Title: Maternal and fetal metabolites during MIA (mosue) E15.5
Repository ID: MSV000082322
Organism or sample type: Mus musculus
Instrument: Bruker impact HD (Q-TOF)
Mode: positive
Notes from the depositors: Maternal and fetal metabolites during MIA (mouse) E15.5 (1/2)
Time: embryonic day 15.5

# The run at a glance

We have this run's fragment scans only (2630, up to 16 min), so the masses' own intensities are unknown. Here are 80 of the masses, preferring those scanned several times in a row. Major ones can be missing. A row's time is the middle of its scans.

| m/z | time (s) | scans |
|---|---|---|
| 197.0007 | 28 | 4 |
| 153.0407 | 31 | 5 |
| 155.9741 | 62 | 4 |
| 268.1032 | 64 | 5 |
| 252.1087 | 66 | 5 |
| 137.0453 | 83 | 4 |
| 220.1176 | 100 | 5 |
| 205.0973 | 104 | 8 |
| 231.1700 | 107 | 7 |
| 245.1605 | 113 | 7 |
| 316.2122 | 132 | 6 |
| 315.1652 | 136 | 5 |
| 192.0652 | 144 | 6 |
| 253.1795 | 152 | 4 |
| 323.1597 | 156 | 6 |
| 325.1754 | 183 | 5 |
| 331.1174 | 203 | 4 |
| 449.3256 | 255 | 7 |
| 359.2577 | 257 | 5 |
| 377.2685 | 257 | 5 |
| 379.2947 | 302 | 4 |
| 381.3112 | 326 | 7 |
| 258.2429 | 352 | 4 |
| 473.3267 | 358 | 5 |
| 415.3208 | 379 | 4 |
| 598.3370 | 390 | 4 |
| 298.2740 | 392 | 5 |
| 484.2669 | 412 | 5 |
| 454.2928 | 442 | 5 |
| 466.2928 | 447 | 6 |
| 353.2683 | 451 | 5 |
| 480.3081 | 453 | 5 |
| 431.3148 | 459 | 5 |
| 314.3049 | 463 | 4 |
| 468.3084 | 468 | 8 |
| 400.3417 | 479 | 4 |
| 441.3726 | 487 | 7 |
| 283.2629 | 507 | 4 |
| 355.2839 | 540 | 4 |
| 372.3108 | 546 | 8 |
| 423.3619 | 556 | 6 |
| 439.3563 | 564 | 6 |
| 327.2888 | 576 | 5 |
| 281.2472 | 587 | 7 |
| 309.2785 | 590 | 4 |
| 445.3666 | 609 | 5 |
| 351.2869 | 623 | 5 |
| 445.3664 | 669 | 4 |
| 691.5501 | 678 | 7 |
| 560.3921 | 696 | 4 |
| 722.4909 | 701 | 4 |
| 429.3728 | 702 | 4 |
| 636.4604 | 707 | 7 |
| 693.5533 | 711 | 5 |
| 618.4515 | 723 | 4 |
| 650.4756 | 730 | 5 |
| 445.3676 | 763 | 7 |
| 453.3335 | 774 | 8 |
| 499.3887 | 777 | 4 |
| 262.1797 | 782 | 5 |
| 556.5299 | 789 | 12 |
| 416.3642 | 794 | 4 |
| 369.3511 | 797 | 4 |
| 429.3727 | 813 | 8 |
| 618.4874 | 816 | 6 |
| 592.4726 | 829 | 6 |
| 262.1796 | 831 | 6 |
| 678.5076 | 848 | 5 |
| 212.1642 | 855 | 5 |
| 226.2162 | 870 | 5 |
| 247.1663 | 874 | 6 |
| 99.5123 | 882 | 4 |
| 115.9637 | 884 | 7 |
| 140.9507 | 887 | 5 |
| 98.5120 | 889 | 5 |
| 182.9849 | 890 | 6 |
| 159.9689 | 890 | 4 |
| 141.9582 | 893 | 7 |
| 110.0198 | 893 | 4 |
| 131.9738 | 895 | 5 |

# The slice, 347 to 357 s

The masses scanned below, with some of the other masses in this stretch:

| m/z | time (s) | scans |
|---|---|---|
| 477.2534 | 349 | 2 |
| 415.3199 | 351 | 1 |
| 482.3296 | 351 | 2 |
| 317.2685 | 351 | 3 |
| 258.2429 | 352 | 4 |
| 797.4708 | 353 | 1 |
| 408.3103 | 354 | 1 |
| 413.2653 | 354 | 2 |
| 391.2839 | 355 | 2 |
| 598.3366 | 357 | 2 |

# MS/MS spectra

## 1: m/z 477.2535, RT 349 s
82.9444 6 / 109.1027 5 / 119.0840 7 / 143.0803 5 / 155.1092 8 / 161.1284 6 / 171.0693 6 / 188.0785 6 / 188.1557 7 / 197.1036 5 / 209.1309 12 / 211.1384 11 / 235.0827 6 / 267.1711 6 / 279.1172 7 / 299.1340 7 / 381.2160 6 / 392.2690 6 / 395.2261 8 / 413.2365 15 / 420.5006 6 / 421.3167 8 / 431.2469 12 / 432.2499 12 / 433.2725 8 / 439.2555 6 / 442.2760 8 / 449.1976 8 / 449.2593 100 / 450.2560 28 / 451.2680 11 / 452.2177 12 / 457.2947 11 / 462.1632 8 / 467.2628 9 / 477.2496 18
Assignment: Losses from the precursor: CO to 449.2593, CH2O2 to 431.2469, CH2O2 + H2O to 413.2365. Small ions: 161.1284 C7H17N2O2+. Formula: undetermined. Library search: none.

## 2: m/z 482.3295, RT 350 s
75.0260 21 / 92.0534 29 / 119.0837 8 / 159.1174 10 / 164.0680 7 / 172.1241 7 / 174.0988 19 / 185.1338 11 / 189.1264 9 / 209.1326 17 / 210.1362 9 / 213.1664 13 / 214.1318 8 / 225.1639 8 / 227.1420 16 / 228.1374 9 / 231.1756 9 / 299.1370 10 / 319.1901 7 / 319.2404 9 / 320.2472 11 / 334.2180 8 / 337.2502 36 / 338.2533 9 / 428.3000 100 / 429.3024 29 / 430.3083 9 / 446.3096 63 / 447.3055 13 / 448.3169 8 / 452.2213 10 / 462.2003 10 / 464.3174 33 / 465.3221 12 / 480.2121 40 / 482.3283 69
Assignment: Tentative composition C27H48NO4S+. The call may need more than this one scan.

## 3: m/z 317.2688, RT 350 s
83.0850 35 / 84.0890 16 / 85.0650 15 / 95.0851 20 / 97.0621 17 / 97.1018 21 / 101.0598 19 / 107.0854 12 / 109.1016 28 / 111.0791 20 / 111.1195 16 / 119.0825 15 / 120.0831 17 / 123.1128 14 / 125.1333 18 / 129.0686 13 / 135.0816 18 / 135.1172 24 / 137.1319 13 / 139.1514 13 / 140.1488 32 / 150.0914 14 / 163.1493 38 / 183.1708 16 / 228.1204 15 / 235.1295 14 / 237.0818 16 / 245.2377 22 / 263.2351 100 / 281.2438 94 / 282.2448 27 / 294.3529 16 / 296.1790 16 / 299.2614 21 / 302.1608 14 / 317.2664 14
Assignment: C18H37O4+; most likely C18H36O4 as [M+H]+. No structure assigned.

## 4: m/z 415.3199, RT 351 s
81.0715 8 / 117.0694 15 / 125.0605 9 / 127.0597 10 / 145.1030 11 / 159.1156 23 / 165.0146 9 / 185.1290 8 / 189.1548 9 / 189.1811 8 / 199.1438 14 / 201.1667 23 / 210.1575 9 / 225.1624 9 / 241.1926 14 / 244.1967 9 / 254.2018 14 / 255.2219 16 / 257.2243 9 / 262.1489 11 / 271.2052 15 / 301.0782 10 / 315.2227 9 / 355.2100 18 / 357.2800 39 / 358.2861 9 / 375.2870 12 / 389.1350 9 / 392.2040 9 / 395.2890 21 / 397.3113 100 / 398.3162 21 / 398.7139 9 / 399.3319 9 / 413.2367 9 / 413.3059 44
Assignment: Ion formula C27H43O3+; adduct and structure open.

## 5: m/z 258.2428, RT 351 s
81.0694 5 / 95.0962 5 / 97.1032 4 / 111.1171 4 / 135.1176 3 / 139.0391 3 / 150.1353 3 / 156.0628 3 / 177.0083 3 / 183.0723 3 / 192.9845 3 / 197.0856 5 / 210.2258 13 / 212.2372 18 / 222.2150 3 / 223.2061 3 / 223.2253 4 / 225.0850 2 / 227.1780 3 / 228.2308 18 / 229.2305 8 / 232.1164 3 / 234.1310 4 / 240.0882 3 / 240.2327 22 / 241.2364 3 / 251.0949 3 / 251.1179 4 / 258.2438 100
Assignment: Ion formula C15H32NO2+; adduct and structure open.

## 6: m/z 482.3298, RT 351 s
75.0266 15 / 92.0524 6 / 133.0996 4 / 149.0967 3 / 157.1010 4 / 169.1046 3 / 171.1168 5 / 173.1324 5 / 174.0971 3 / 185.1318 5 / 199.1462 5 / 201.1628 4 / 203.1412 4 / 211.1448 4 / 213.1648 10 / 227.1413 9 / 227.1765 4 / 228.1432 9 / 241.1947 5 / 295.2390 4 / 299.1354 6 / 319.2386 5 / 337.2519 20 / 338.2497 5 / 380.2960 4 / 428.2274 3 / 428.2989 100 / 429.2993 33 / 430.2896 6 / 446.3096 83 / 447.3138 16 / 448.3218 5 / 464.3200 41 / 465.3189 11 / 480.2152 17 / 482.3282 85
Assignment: Tentatively CSCCNC(=O)CCC(C)C1CCC2C3C(O)CC4CC(O)CCC4(C)C3CC(O)C12C or a related isomer (C27H47NO4S, [M+H]+). Confidence 0.52.
Annotated peaks:
- 75.0266 C3H7S+
- 92.0524 C3H10NS+
- 171.1168 C13H15+
- 173.1324 C13H17+
- 185.1318 C14H17+
- 241.1947 C18H25+
- 337.2519 C24H33O+
- 338.2497 C20H36NOS+
- 428.2989 C27H42NOS+
- 446.3096 C27H44NO2S+
- 464.3200 C27H46NO3S+
- 482.3282 C27H48NO4S+ (precursor)
Structure candidates for C27H47NO4S [M+H]+, most likely first:
- CSCCNC(=O)CCC(C)C1CCC2C3C(O)CC4CC(O)CCC4(C)C3CC(O)C12C 41%
- CSCCNC(=O)CCC(C)C1CCC2C3C(O)C(O)C4CC(O)CCC4(C)C3CCC12C 12%
- not listed 47%

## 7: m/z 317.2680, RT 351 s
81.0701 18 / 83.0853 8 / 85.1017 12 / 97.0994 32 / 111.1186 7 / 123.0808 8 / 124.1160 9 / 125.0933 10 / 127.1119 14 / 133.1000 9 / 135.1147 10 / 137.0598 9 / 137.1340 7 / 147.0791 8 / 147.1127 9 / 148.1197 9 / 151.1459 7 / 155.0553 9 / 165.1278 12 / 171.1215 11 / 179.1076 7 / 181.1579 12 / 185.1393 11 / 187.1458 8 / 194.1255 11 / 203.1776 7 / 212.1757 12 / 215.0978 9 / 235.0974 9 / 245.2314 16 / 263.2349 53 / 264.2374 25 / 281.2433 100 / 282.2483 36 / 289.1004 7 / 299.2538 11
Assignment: C18H37O4+; most likely C18H36O4 as [M+H]+. No structure assigned.

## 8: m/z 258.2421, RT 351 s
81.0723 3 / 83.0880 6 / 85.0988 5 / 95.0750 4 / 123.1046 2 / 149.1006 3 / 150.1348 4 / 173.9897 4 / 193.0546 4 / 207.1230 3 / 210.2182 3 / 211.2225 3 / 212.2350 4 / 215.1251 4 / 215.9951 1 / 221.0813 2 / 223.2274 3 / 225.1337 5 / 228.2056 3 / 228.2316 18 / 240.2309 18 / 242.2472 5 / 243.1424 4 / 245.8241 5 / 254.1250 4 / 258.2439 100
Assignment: Losses from the precursor: H2O to 240.2309, CH2O to 228.2316. Formula: undetermined. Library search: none.

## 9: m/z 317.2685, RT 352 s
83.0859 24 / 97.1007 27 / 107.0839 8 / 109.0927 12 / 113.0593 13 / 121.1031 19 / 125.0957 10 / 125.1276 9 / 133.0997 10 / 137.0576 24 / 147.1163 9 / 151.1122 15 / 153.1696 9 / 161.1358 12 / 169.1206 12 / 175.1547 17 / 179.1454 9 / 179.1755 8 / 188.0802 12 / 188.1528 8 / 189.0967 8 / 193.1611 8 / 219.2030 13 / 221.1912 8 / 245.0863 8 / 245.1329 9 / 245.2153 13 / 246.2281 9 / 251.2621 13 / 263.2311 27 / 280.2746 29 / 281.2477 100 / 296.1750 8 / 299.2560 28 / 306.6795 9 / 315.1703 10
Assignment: Tentatively 9,10-Dihydroxystearic acid, CCCCCCCCC(O)C(O)CCCCCCCC(=O)O or a related isomer (C18H36O4, [M+H]+).

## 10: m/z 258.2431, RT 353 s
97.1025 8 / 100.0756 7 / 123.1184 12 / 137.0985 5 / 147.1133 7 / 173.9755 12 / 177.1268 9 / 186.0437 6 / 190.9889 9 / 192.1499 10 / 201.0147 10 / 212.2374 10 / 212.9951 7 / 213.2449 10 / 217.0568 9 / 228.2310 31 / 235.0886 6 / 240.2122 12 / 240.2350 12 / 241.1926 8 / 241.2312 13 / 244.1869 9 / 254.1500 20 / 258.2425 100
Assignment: Tentative composition C15H32NO2+.

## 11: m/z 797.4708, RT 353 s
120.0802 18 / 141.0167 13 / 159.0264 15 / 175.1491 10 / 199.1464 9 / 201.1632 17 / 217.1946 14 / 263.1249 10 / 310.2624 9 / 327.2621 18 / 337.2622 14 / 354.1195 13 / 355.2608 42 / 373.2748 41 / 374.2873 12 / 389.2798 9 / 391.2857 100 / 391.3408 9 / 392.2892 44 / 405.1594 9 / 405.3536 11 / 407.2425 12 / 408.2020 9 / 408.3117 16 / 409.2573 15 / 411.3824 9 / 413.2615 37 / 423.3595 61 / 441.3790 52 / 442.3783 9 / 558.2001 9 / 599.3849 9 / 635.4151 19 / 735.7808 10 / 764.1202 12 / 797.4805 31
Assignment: Small ions: 120.0802 C8H10N+. Possible markers: 120.0802 (phenylalanine immonium). Formula: undetermined. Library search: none.

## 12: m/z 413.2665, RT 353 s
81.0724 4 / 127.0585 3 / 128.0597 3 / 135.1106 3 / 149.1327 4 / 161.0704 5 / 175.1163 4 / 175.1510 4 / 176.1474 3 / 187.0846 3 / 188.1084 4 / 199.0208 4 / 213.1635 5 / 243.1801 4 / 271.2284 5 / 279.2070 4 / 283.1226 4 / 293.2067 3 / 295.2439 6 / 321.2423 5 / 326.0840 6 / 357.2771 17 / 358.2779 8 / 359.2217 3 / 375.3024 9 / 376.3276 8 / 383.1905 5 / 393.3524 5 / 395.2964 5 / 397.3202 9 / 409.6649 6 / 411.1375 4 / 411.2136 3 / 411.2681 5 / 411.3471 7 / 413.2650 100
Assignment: Ion formula C24H38NaO4+; adduct and structure open. Another ion of the same compound would help confirm this.

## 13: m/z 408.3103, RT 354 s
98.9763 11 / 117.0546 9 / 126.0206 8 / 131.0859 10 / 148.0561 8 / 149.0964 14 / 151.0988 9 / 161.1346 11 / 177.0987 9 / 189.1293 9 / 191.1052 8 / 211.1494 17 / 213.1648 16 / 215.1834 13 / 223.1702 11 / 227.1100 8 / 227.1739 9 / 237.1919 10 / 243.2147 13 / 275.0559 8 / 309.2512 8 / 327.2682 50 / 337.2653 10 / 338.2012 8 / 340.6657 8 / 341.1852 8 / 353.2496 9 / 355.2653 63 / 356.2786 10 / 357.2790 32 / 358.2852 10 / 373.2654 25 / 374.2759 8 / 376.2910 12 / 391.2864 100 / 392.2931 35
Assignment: C24H42NO4+; most likely C24H38O4 as [M+NH4]+. No structure assigned.

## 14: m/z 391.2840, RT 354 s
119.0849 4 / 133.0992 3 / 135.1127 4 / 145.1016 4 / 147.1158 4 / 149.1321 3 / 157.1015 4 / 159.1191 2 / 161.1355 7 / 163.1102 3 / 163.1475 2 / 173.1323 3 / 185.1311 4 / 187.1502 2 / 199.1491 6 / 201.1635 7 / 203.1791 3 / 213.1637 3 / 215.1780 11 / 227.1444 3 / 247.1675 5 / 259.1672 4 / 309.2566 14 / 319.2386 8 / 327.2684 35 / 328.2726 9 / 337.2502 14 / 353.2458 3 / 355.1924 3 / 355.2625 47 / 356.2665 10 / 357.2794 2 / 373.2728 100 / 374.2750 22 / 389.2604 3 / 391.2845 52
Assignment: [M+H]+ of C24H38O4; probably 12-Ketolithocholic acid, CC(CCC(=O)O)C1CCC2C3CCC4CC(O)CCC4(C)C3CC(=O)C12C or a near isomer. Confidence 0.83. Likely class: Steroids and steroid derivatives.
Annotated peaks:
- 119.0849 C9H11+
- 147.1158 C11H15+
- 201.1635 C15H21+
- 309.2566 C23H33+
- 327.2684 C23H35O+
- 355.2625 C24H35O2+
- 373.2728 C24H37O3+
- 391.2845 C24H39O4+ (precursor)
Structure candidates for C24H38O4 [M+H]+, most likely first:
- 12-Ketolithocholic acid, CC(CCC(=O)O)C1CCC2C3CCC4CC(O)CCC4(C)C3CC(=O)C12C 39%
- CC(CCC(=O)O)C1CCC2C3CCC4CCCCC4(C)C3C(=O)C(O)C12C 7%
- 3beta-Hydroxy-11-oxo-5beta-cholan-24-oic Acid, CC(CCC(=O)O)C1CCC2C3CCC4CC(O)CCC4(C)C3C(=O)CC12C 4%
- 3a,7k-chenodeoxy-cholic-acid, CC(CCC(=O)O)C1CCC2C3C(=O)CC4CC(O)CCC4(C)C3CCC12C 4%
- 7beta-Hydroxy-12-oxo-5beta-cholan-24-oic Acid, CC(CCC(=O)O)C1CCC2C3C(O)CC4CCCCC4(C)C3CC(=O)C12C 4%
- not listed 42%

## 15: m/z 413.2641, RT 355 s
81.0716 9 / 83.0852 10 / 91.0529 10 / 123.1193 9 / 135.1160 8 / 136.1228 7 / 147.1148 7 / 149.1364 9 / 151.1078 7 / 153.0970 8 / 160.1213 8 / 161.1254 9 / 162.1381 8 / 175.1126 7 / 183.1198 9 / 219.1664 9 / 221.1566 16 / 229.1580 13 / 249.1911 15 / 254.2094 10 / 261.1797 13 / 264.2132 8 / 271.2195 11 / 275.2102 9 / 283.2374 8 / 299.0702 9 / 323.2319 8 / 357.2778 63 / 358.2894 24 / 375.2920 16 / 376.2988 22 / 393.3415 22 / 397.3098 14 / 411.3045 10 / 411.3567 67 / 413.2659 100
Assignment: Comes out with scan 13, and the two masses fit one molecule, C24H38O4, as [M+NH4]+ there and [M+Na]+ here. So this ion is probably C24H38NaO4+.

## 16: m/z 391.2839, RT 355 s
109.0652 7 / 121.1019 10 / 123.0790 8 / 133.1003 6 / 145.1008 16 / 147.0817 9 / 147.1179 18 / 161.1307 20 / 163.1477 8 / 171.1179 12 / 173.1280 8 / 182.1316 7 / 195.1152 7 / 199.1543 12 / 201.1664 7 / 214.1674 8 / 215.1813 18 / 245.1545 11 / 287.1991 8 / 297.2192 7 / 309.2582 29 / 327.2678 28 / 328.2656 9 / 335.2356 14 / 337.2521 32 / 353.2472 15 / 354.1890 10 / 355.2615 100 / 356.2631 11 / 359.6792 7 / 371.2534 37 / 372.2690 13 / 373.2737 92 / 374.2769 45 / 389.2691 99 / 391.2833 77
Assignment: Ion formula C24H39O4+; adduct and structure open.

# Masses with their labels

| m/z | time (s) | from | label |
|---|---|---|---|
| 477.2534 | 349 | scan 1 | no label |
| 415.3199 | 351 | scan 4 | probably C27H43O3+ |
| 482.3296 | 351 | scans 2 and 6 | tentatively CSCCNC(=O)CCC(C)C1CCC2C3C(O)CC4CC(O)CCC4(C)C3CC(O)C12C or an isomer, C27H47NO4S [M+H]+ |
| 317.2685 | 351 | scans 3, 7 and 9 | tentatively 9,10-Dihydroxystearic acid or an isomer, C18H36O4 [M+H]+ |
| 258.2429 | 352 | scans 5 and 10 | probably C15H32NO2+ |
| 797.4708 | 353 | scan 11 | no label |
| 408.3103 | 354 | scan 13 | probably C24H38O4 [M+NH4]+ |
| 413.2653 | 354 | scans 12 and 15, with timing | probably [M+Na]+ of the molecule that gives 408.3103 (C24H38O4) |
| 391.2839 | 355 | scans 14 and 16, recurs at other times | likely 12-Ketolithocholic acid or an isomer, C24H38O4 [M+H]+ (perhaps background, or a peak's tail) |
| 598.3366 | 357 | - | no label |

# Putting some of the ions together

- At 354 s, 2 masses probably come from one molecule, C24H38O4: 408.3103 [M+NH4]+ and 413.2653 [M+Na]+.